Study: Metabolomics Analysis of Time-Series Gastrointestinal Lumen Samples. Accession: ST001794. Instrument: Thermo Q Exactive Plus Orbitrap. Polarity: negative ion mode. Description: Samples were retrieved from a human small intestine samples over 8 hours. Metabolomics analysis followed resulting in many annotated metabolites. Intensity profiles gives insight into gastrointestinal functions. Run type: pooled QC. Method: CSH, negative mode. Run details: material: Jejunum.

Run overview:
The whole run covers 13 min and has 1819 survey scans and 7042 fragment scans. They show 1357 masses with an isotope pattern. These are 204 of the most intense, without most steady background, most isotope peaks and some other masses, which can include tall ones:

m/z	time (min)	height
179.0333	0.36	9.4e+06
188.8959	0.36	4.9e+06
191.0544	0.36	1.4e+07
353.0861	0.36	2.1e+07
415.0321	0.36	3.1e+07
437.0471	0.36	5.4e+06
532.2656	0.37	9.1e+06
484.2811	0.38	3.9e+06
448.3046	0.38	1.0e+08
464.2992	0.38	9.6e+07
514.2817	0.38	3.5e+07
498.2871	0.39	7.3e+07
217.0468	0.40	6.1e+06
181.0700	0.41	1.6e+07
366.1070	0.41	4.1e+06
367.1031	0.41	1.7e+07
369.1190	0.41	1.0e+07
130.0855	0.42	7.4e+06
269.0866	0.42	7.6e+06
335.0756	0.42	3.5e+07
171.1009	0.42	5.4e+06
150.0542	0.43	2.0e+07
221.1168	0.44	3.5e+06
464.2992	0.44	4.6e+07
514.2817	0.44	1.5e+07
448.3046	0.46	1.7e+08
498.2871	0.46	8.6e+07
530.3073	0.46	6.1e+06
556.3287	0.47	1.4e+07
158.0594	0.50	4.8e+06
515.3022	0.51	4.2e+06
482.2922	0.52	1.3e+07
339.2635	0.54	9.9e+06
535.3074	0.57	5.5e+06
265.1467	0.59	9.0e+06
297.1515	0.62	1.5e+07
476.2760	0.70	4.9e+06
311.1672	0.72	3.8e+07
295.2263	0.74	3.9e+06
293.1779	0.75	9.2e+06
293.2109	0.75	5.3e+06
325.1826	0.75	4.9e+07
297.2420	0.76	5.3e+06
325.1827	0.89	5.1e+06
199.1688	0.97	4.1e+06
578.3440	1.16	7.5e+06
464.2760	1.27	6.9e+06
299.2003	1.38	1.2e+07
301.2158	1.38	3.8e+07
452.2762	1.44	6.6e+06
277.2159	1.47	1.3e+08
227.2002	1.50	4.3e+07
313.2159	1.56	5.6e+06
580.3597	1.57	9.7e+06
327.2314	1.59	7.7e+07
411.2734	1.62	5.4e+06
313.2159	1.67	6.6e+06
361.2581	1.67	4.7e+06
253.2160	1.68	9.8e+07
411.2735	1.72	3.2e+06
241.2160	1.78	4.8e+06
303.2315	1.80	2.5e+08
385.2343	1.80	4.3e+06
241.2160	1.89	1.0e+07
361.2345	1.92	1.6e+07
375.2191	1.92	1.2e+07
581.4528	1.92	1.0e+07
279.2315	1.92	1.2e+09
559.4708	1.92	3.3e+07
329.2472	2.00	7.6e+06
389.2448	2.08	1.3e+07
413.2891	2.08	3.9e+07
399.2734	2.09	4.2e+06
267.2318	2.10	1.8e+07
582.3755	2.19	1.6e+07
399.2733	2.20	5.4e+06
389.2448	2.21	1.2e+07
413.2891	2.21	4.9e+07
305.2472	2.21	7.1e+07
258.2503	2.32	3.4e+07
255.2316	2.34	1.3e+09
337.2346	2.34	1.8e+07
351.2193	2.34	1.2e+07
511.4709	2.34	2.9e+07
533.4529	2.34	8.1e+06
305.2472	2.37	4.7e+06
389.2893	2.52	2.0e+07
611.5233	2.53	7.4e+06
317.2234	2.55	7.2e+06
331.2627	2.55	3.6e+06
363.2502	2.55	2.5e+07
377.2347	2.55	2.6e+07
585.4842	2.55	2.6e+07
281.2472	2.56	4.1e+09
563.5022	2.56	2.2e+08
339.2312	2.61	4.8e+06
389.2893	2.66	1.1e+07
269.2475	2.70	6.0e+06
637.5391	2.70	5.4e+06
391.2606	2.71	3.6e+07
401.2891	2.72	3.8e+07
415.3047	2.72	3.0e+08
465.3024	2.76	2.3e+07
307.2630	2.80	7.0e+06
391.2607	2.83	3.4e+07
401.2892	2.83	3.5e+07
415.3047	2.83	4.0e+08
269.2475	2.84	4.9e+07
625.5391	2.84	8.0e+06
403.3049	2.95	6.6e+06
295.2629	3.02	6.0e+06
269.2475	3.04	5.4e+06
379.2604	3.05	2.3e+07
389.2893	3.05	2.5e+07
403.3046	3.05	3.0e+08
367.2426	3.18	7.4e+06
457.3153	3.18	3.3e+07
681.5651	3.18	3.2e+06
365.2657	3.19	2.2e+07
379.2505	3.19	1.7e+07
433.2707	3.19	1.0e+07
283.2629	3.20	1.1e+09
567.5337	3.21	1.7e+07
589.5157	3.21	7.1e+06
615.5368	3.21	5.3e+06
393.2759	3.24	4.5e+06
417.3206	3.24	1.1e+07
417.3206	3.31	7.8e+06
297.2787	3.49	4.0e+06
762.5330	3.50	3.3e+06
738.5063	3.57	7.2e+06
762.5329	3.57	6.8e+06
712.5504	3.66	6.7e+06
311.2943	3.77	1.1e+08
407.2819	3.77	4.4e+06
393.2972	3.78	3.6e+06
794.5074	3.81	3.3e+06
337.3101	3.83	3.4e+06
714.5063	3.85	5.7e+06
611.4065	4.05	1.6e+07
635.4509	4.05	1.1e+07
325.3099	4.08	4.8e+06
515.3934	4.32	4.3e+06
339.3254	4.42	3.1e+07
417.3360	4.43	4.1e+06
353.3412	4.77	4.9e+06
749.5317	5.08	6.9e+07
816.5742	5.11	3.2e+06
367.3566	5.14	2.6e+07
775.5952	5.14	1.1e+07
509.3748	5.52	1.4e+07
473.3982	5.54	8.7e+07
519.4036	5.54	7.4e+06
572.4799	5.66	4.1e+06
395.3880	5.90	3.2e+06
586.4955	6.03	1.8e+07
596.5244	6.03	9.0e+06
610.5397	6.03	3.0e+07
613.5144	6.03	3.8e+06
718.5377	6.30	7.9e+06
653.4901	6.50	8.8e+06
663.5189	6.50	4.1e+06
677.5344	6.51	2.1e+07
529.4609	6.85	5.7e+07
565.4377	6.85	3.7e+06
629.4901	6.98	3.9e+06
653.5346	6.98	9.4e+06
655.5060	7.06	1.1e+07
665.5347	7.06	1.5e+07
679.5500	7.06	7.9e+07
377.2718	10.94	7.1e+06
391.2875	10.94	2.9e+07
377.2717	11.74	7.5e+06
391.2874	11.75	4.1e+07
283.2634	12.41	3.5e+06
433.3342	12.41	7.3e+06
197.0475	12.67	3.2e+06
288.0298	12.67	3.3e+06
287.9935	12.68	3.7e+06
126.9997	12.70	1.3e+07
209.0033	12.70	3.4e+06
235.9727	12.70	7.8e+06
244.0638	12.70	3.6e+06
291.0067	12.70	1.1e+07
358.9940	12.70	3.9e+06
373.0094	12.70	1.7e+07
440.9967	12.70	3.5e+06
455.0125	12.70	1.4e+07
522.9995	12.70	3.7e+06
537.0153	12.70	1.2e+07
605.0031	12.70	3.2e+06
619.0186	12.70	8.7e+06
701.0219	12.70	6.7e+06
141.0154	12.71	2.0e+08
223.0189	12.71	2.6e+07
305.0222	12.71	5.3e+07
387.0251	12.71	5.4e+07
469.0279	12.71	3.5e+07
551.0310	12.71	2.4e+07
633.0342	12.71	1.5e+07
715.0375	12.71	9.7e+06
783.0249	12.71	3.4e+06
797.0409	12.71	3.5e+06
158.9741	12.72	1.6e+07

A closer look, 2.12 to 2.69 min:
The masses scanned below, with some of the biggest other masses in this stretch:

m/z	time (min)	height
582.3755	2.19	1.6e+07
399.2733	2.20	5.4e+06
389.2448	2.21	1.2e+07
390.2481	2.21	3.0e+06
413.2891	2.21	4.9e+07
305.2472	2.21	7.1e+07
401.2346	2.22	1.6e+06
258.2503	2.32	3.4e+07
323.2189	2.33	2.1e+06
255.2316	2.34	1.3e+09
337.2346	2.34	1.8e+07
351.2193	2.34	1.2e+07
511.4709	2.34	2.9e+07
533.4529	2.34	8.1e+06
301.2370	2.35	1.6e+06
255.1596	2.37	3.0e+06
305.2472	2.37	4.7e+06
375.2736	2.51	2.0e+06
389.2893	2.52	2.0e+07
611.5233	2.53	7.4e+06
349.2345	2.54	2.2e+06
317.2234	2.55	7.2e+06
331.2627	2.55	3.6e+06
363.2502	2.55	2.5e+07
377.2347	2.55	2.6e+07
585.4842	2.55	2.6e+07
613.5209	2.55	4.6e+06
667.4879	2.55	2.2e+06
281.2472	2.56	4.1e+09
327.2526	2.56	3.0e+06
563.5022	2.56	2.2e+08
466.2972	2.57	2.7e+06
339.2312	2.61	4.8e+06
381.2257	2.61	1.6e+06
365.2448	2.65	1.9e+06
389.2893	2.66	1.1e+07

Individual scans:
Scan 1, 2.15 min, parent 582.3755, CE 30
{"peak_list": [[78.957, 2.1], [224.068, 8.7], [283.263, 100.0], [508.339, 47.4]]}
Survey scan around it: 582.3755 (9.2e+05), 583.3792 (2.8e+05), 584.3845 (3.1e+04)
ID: C26H54NO7P, seen as [M+CH3COO]-: LPC 18:0. Branching and the place of the chain on the backbone are not determined.
Fragment ions:
- 508.339 = C25H51NO7P- (loss of C3H6O2)
- 283.263 = C18H35O2-
- 224.068 = C7H15NO5P-

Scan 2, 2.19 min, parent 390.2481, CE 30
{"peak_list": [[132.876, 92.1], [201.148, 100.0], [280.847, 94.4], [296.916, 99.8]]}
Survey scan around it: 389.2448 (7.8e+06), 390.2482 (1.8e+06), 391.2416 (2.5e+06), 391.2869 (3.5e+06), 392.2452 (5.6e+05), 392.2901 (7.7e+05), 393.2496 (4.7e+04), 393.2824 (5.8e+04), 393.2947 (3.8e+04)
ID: Tentative composition C19H36NO7-. Some main peaks are unassigned, so the spectrum may be mixed.

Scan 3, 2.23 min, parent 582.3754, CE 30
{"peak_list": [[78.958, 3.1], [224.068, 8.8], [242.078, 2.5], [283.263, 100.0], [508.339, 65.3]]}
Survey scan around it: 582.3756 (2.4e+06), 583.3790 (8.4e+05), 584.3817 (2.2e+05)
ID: Lipid LPC 18:0 (C26H54NO7P, [M+CH3COO]-), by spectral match. The spectrum gives chain length, not branching or attachment site. (lysophosphatidylcholine).
Fragment ions:
- 508.339 = C25H51NO7P- (loss of C3H6O2)
- 283.263 = C18H35O2-
- 242.078 = C7H17NO6P-
- 224.068 = C7H15NO5P-

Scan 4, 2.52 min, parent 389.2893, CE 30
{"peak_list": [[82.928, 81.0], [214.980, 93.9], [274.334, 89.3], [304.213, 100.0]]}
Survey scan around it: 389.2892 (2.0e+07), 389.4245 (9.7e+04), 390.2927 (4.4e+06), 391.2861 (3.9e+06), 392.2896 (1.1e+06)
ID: Tentative composition C21H41O6-. A better scan would help confirm this. Some main peaks are unassigned, so the spectrum may be mixed.

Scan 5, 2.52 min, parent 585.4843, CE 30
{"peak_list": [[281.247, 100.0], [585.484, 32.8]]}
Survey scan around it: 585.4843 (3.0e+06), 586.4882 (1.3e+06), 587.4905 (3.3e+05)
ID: [M+Na-2H]- of C36H68O4; probably FAHFA 36:1, CCCCCCCCC=CCCCCCCCC(=O)OC(CCCCCCCCC)CCCCCCCC(=O)O or a near isomer. Another ion of the same compound would help confirm this. (p = 0.73).
Fragment ions:
- 585.484 = precursor
- 281.247 = C18H33O2-

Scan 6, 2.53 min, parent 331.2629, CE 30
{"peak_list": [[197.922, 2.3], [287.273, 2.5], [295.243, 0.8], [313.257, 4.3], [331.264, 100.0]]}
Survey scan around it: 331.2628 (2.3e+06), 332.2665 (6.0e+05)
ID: Tentative composition C22H35O2-.

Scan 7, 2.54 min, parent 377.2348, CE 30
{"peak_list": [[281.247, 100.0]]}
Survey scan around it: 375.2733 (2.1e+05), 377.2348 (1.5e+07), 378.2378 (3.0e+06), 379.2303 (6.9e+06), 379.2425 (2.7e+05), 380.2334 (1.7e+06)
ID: Tentative composition C19H37O5S-. A better scan would help confirm this. (p = 0.77).
Ranked candidates for C19H38O5S [M-H]-:
- 1-methoxy-1-oxooctadecane-2-sulfonic acid, CCCCCCCCCCCCCCCCC(C(=O)OC)S(=O)(=O)O 0.15
- 18-methoxy-18-oxooctadecane-9-sulfonic acid, CCCCCCCCC(CCCCCCCCC(=O)OC)S(=O)(=O)O 0.04
- not listed 0.81
Fragment ions:
- 281.247 = C18H33O2- (loss of CH4O3S)

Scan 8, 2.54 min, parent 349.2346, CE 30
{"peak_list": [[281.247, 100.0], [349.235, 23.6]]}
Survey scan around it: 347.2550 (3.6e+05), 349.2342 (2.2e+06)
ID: Ion C19H34NaO4-, likely [M+Na-2H]- of C19H36O4; structure open. Another ion of the same compound would help confirm this. (p = 0.71).
Fragment ions:
- 349.235 = precursor
- 281.247 = C18H33O2- (loss of CHNaO2)

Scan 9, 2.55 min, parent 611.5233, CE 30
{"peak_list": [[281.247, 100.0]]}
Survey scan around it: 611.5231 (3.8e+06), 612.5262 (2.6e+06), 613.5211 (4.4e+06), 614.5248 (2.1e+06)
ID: Tentative composition C37H71O6-.
Fragment ions:
- 281.247 = C18H33O2-

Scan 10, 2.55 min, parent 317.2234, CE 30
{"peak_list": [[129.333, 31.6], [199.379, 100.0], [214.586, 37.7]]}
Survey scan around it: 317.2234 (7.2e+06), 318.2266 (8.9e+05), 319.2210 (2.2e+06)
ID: Tentative composition C18H34ClO2-. Another ion of the same compound would help confirm this. Some main peaks are unassigned, so the spectrum may be mixed.

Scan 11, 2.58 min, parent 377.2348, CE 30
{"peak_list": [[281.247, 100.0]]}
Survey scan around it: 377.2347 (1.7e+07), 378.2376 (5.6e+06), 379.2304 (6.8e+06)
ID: Tentative composition C19H37O5S-. A better scan would help confirm this. (p = 0.77).
Ranked candidates for C19H38O5S [M-H]-:
- 1-methoxy-1-oxooctadecane-2-sulfonic acid, CCCCCCCCCCCCCCCCC(C(=O)OC)S(=O)(=O)O 0.15
- 18-methoxy-18-oxooctadecane-9-sulfonic acid, CCCCCCCCC(CCCCCCCCC(=O)OC)S(=O)(=O)O 0.04
- not listed 0.81
Fragment ions:
- 281.247 = C18H33O2- (loss of CH4O3S)

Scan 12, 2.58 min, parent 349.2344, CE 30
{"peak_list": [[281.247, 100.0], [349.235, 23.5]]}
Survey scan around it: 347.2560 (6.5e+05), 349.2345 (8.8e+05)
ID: Appears at about the same time as scan 10, and the two masses fit one molecule, C18H34O2, as [M+Cl]- there and [M-H+HCOONa]- here. So this ion is probably C19H34NaO4-.
Fragment ions:
- 349.235 = precursor
- 281.247 = C18H33O2- (loss of CHNaO2)

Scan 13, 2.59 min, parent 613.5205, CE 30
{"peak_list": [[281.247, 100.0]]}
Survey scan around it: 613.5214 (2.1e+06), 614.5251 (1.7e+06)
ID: Tentative composition C37H71O6-.

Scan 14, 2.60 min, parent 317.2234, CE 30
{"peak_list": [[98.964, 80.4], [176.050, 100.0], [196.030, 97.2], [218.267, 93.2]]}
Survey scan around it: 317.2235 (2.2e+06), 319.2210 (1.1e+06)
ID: Tentative composition C18H34ClO2-. Another ion of the same compound would help confirm this. Some main peaks are unassigned, so the spectrum may be mixed.

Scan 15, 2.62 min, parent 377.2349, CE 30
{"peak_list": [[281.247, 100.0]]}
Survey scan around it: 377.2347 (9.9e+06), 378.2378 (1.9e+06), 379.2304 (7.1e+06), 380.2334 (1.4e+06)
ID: Tentative composition C19H37O5S-. A better scan would help confirm this. (p = 0.77).
Ranked candidates for C19H38O5S [M-H]-:
- 1-methoxy-1-oxooctadecane-2-sulfonic acid, CCCCCCCCCCCCCCCCC(C(=O)OC)S(=O)(=O)O 0.15
- 18-methoxy-18-oxooctadecane-9-sulfonic acid, CCCCCCCCC(CCCCCCCCC(=O)OC)S(=O)(=O)O 0.04
- not listed 0.81
Fragment ions:
- 281.247 = C18H33O2- (loss of CH4O3S)

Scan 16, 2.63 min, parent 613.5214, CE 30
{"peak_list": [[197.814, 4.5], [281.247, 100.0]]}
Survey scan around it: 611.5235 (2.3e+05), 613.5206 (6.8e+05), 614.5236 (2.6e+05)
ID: Tentative composition C37H71O6-.

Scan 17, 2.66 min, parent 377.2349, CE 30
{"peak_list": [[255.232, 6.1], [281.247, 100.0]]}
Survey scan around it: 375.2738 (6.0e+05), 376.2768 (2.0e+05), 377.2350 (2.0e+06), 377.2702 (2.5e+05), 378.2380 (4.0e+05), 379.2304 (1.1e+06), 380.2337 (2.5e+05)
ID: Tentative composition C19H37O5S-. A better scan would help confirm this. (p = 0.77).
Ranked candidates for C19H38O5S [M-H]-:
- 1-methoxy-1-oxooctadecane-2-sulfonic acid, CCCCCCCCCCCCCCCCC(C(=O)OC)S(=O)(=O)O 0.15
- 18-methoxy-18-oxooctadecane-9-sulfonic acid, CCCCCCCCC(CCCCCCCCC(=O)OC)S(=O)(=O)O 0.04
- not listed 0.81
Fragment ions:
- 281.247 = C18H33O2- (loss of CH4O3S)
- 255.232 = C16H31O2- (loss of C3H6O3S)

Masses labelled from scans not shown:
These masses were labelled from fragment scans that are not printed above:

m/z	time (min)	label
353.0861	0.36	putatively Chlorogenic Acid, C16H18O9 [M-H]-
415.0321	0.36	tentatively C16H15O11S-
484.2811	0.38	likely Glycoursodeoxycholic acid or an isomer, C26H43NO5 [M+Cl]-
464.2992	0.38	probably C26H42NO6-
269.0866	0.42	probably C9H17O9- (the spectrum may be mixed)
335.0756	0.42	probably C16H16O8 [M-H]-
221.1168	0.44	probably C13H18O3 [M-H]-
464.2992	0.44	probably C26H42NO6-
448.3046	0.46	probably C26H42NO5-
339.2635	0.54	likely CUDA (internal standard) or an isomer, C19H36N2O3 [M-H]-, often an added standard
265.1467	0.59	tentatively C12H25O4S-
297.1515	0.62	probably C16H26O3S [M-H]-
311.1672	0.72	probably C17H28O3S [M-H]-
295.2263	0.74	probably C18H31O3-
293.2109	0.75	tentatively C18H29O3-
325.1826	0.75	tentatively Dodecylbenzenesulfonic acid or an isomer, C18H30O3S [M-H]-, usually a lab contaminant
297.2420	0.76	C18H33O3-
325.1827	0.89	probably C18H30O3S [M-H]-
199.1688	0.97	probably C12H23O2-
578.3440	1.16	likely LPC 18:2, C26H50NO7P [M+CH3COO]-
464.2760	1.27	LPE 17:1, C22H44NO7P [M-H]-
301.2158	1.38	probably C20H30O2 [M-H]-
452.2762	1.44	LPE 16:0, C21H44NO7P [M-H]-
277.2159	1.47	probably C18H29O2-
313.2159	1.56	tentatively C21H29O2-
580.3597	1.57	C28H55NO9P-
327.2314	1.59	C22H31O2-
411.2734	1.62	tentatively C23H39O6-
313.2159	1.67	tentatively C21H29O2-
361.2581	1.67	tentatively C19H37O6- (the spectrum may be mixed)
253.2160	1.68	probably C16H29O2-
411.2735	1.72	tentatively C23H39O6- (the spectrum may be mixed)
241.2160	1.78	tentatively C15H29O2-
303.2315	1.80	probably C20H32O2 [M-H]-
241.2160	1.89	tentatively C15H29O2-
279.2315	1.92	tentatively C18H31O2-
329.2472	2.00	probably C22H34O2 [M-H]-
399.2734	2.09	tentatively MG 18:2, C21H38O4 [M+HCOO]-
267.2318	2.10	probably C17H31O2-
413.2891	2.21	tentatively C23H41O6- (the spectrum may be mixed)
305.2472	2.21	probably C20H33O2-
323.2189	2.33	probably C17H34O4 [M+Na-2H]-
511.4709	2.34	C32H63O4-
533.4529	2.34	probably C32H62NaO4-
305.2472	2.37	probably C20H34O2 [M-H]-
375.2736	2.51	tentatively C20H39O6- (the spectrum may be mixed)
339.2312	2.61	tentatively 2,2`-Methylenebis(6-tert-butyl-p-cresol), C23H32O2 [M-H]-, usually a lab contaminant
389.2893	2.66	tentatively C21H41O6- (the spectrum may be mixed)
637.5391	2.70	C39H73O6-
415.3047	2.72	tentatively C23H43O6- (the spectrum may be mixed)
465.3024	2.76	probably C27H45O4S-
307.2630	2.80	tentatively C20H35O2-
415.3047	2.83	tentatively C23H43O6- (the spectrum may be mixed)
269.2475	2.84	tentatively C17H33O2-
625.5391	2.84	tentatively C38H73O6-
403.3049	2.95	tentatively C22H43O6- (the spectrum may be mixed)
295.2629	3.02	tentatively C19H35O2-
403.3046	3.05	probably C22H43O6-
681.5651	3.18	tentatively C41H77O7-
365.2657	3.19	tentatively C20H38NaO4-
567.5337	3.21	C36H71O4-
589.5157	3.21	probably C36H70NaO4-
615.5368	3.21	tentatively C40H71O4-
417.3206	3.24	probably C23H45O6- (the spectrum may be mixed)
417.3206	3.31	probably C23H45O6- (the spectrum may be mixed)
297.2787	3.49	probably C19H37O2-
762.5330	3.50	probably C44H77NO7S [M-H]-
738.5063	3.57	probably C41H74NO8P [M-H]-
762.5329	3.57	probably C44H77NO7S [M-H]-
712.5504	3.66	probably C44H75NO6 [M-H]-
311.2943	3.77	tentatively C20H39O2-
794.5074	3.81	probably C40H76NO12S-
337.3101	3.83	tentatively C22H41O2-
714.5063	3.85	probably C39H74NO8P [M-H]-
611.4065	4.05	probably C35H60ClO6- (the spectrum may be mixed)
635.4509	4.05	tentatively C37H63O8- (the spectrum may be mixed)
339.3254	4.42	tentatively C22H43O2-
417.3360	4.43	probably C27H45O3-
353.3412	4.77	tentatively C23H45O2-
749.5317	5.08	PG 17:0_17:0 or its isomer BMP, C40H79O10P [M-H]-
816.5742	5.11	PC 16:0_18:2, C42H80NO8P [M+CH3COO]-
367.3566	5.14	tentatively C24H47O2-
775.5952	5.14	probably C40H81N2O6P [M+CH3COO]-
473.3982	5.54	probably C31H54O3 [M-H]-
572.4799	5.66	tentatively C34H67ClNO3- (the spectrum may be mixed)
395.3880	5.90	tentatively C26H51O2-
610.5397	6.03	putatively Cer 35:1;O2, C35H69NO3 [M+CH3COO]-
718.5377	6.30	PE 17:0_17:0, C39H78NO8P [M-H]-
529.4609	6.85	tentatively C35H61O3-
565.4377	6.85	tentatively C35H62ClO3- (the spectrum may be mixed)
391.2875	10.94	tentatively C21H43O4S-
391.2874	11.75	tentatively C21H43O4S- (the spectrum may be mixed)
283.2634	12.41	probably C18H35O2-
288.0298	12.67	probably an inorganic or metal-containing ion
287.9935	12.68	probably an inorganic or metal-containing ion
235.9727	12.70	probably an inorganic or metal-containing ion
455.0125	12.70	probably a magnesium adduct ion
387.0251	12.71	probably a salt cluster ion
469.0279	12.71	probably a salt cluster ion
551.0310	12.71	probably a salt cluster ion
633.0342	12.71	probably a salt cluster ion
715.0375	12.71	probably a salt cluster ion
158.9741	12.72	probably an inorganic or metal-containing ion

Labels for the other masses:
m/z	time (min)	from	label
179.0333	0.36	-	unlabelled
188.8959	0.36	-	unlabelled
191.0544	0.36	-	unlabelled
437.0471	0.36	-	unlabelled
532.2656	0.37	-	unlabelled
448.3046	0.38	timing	probably [M-H]- of the molecule that gives 484.2811 (likely Glycoursodeoxycholic acid or an isomer)
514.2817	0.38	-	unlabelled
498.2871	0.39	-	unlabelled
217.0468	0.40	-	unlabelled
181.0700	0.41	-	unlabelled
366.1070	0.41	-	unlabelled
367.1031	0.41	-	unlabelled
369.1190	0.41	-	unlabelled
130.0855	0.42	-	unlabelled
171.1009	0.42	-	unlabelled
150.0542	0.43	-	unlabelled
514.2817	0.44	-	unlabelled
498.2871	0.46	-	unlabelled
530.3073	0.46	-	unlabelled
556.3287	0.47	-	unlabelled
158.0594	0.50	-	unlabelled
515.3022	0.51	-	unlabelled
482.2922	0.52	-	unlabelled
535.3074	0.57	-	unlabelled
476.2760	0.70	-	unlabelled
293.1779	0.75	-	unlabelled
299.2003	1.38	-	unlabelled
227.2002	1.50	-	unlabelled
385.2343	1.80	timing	probably [M-H+CH3COONa]- of the molecule that gives 303.2315 (C20H32O2)
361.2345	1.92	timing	probably [M-H+CH3COONa]- of the molecule that gives 279.2315 (tentatively C18H32O2)
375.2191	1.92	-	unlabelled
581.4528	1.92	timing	probably [2M+Na-2H]- of the molecule that gives 279.2315 (tentatively C18H32O2)
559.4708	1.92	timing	probably [2M-H]- of the molecule that gives 279.2315 (tentatively C18H32O2)
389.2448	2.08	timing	probably [M+Cl]- of the molecule that gives 399.2734 (tentatively MG 18:2)
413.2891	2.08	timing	probably [M+CH3COO]- of the molecule that gives 399.2734 (tentatively MG 18:2)
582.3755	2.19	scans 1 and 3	putatively LPC 18:0, C26H54NO7P [M+CH3COO]-
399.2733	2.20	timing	probably [M+HCOO]- of the molecule that gives 413.2891 (tentatively C21H38O4)
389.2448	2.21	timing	probably [M+Cl]- of the molecule that gives 413.2891 (tentatively C21H38O4)
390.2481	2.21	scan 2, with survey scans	probably an isotope peak of 389.2448, and not the ion that its scan alone suggests
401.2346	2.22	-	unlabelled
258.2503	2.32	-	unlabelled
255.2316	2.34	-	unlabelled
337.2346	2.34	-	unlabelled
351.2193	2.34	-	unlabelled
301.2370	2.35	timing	probably [M-H]- of the molecule that gives 323.2189 (C17H34O4)
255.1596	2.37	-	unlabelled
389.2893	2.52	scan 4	tentatively C21H41O6- (the spectrum may be mixed)
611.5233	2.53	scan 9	tentatively C37H71O6-
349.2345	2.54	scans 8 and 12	probably C19H36O4 [M+Na-2H]-
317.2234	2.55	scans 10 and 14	tentatively C18H34ClO2- (the spectrum may be mixed), which with 281.2472 and 363.2502 fits [M+Cl]- of C18H34O2
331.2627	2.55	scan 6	tentatively C22H35O2-
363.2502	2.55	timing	probably [M-H+CH3COONa]- of the molecule that gives 317.2234 (tentatively C18H34O2)
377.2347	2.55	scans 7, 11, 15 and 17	tentatively C19H37O5S-
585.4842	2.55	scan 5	likely FAHFA 36:1 or an isomer, C36H68O4 [M+Na-2H]-
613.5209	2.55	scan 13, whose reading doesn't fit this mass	unlabelled
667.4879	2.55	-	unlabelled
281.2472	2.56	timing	probably [M-H]- of the molecule that gives 317.2234 (tentatively C18H34O2)
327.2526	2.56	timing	probably [M-H]- of the molecule that gives 349.2345 (C19H36O4)
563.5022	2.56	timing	probably [M-H]- of the molecule that gives 585.4842 (likely FAHFA 36:1 or an isomer)
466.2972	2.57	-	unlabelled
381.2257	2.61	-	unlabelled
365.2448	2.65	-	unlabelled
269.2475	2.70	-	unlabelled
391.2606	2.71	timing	probably [M+Cl]- of the molecule that gives 415.3047 (tentatively C21H40O4)
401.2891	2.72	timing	probably [M+HCOO]- of the molecule that gives 415.3047 (tentatively C21H40O4)
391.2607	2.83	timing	probably [M+Cl]- of the molecule that gives 415.3047 (tentatively C21H40O4)
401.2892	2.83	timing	probably [M+HCOO]- of the molecule that gives 415.3047 (tentatively C21H40O4)
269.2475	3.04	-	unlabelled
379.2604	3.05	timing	probably [M+Cl]- of the molecule that gives 403.3046 (C20H40O4)
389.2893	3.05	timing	probably [M+HCOO]- of the molecule that gives 403.3046 (C20H40O4)
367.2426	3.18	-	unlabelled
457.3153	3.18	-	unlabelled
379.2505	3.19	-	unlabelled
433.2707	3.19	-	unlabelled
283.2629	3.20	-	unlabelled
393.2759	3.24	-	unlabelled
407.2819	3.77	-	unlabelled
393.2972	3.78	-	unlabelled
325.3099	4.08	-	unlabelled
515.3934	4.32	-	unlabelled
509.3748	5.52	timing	probably [M+Cl]- of the molecule that gives 473.3982 (C31H54O3)
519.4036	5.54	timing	probably [M+HCOO]- of the molecule that gives 473.3982 (C31H54O3)
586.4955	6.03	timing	probably [M+Cl]- of the molecule that gives 610.5397 (putatively Cer 35:1;O2)
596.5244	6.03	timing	probably [M+HCOO]- of the molecule that gives 610.5397 (putatively Cer 35:1;O2)
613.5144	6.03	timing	probably [M+NO3]- of the molecule that gives 610.5397 (putatively Cer 35:1;O2)
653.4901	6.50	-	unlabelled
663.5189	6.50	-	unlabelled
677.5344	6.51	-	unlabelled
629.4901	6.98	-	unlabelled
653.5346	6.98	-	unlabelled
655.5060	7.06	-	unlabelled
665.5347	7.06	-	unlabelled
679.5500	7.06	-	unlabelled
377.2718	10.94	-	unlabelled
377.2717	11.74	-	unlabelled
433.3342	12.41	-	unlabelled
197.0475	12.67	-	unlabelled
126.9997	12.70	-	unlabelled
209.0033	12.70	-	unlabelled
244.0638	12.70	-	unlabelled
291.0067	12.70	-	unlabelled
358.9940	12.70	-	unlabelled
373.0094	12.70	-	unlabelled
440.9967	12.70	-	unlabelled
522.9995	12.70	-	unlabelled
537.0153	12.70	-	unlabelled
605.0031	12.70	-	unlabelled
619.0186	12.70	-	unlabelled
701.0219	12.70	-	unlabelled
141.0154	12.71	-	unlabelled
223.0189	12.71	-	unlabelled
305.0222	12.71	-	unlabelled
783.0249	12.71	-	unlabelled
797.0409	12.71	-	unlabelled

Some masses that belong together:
- At 0.38 min, 2 masses probably come from one molecule, likely Glycoursodeoxycholic acid or an isomer (C26H43NO5): 484.2811 [M+Cl]- and 448.3046 [M-H]-.
- At 1.80 min, 2 masses probably come from one molecule, C20H32O2: 303.2315 [M-H]- and 385.2343 [M-H+CH3COONa]-.
- At 1.92 min, 4 masses probably come from one molecule, C18H32O2: 279.2315 [M-H]-, 361.2345 [M-H+CH3COONa]-, 559.4708 [2M-H]- and 581.4528 [2M+Na-2H]-.
- At 2.09 min, 3 masses probably come from one molecule, tentatively MG 18:2 (C21H38O4): 399.2734 [M+HCOO]-, 413.2891 [M+CH3COO]- and 389.2448 [M+Cl]-.
- At 2.21 min, 3 masses probably come from one molecule, C21H38O4: 413.2891 [M+CH3COO]-, 399.2733 [M+HCOO]- and 389.2448 [M+Cl]-.
- At 2.33 min, 2 masses probably come from one molecule, C17H34O4: 323.2189 [M+Na-2H]- and 301.2370 [M-H]-.
- At 2.54 min, 2 masses probably come from one molecule, C19H36O4: 349.2345 [M+Na-2H]- and 327.2526 [M-H]-.
- At 2.55 min, 2 masses probably come from one molecule, likely FAHFA 36:1 or an isomer (C36H68O4): 585.4842 [M+Na-2H]- and 563.5022 [M-H]-.
- At 2.55 min, 3 masses probably come from one molecule, C18H34O2: 317.2234 [M+Cl]-, 281.2472 [M-H]- and 363.2502 [M-H+CH3COONa]-.
- At 2.72 min, 3 masses probably come from one molecule, C21H40O4: 415.3047 [M+CH3COO]-, 401.2891 [M+HCOO]- and 391.2606 [M+Cl]-.
- At 2.83 min, 3 masses probably come from one molecule, C21H40O4: 415.3047 [M+CH3COO]-, 401.2892 [M+HCOO]- and 391.2607 [M+Cl]-.
- At 3.05 min, 3 masses probably come from one molecule, C20H40O4: 403.3046 [M+CH3COO]-, 389.2893 [M+HCOO]- and 379.2604 [M+Cl]-.
- At 5.54 min, 3 masses probably come from one molecule, C31H54O3: 473.3982 [M-H]-, 519.4036 [M+HCOO]- and 509.3748 [M+Cl]-.
- At 6.03 min, 4 masses probably come from one molecule, putatively Cer 35:1;O2 (C35H69NO3): 610.5397 [M+CH3COO]-, 596.5244 [M+HCOO]-, 586.4955 [M+Cl]- and 613.5144 [M+NO3]-.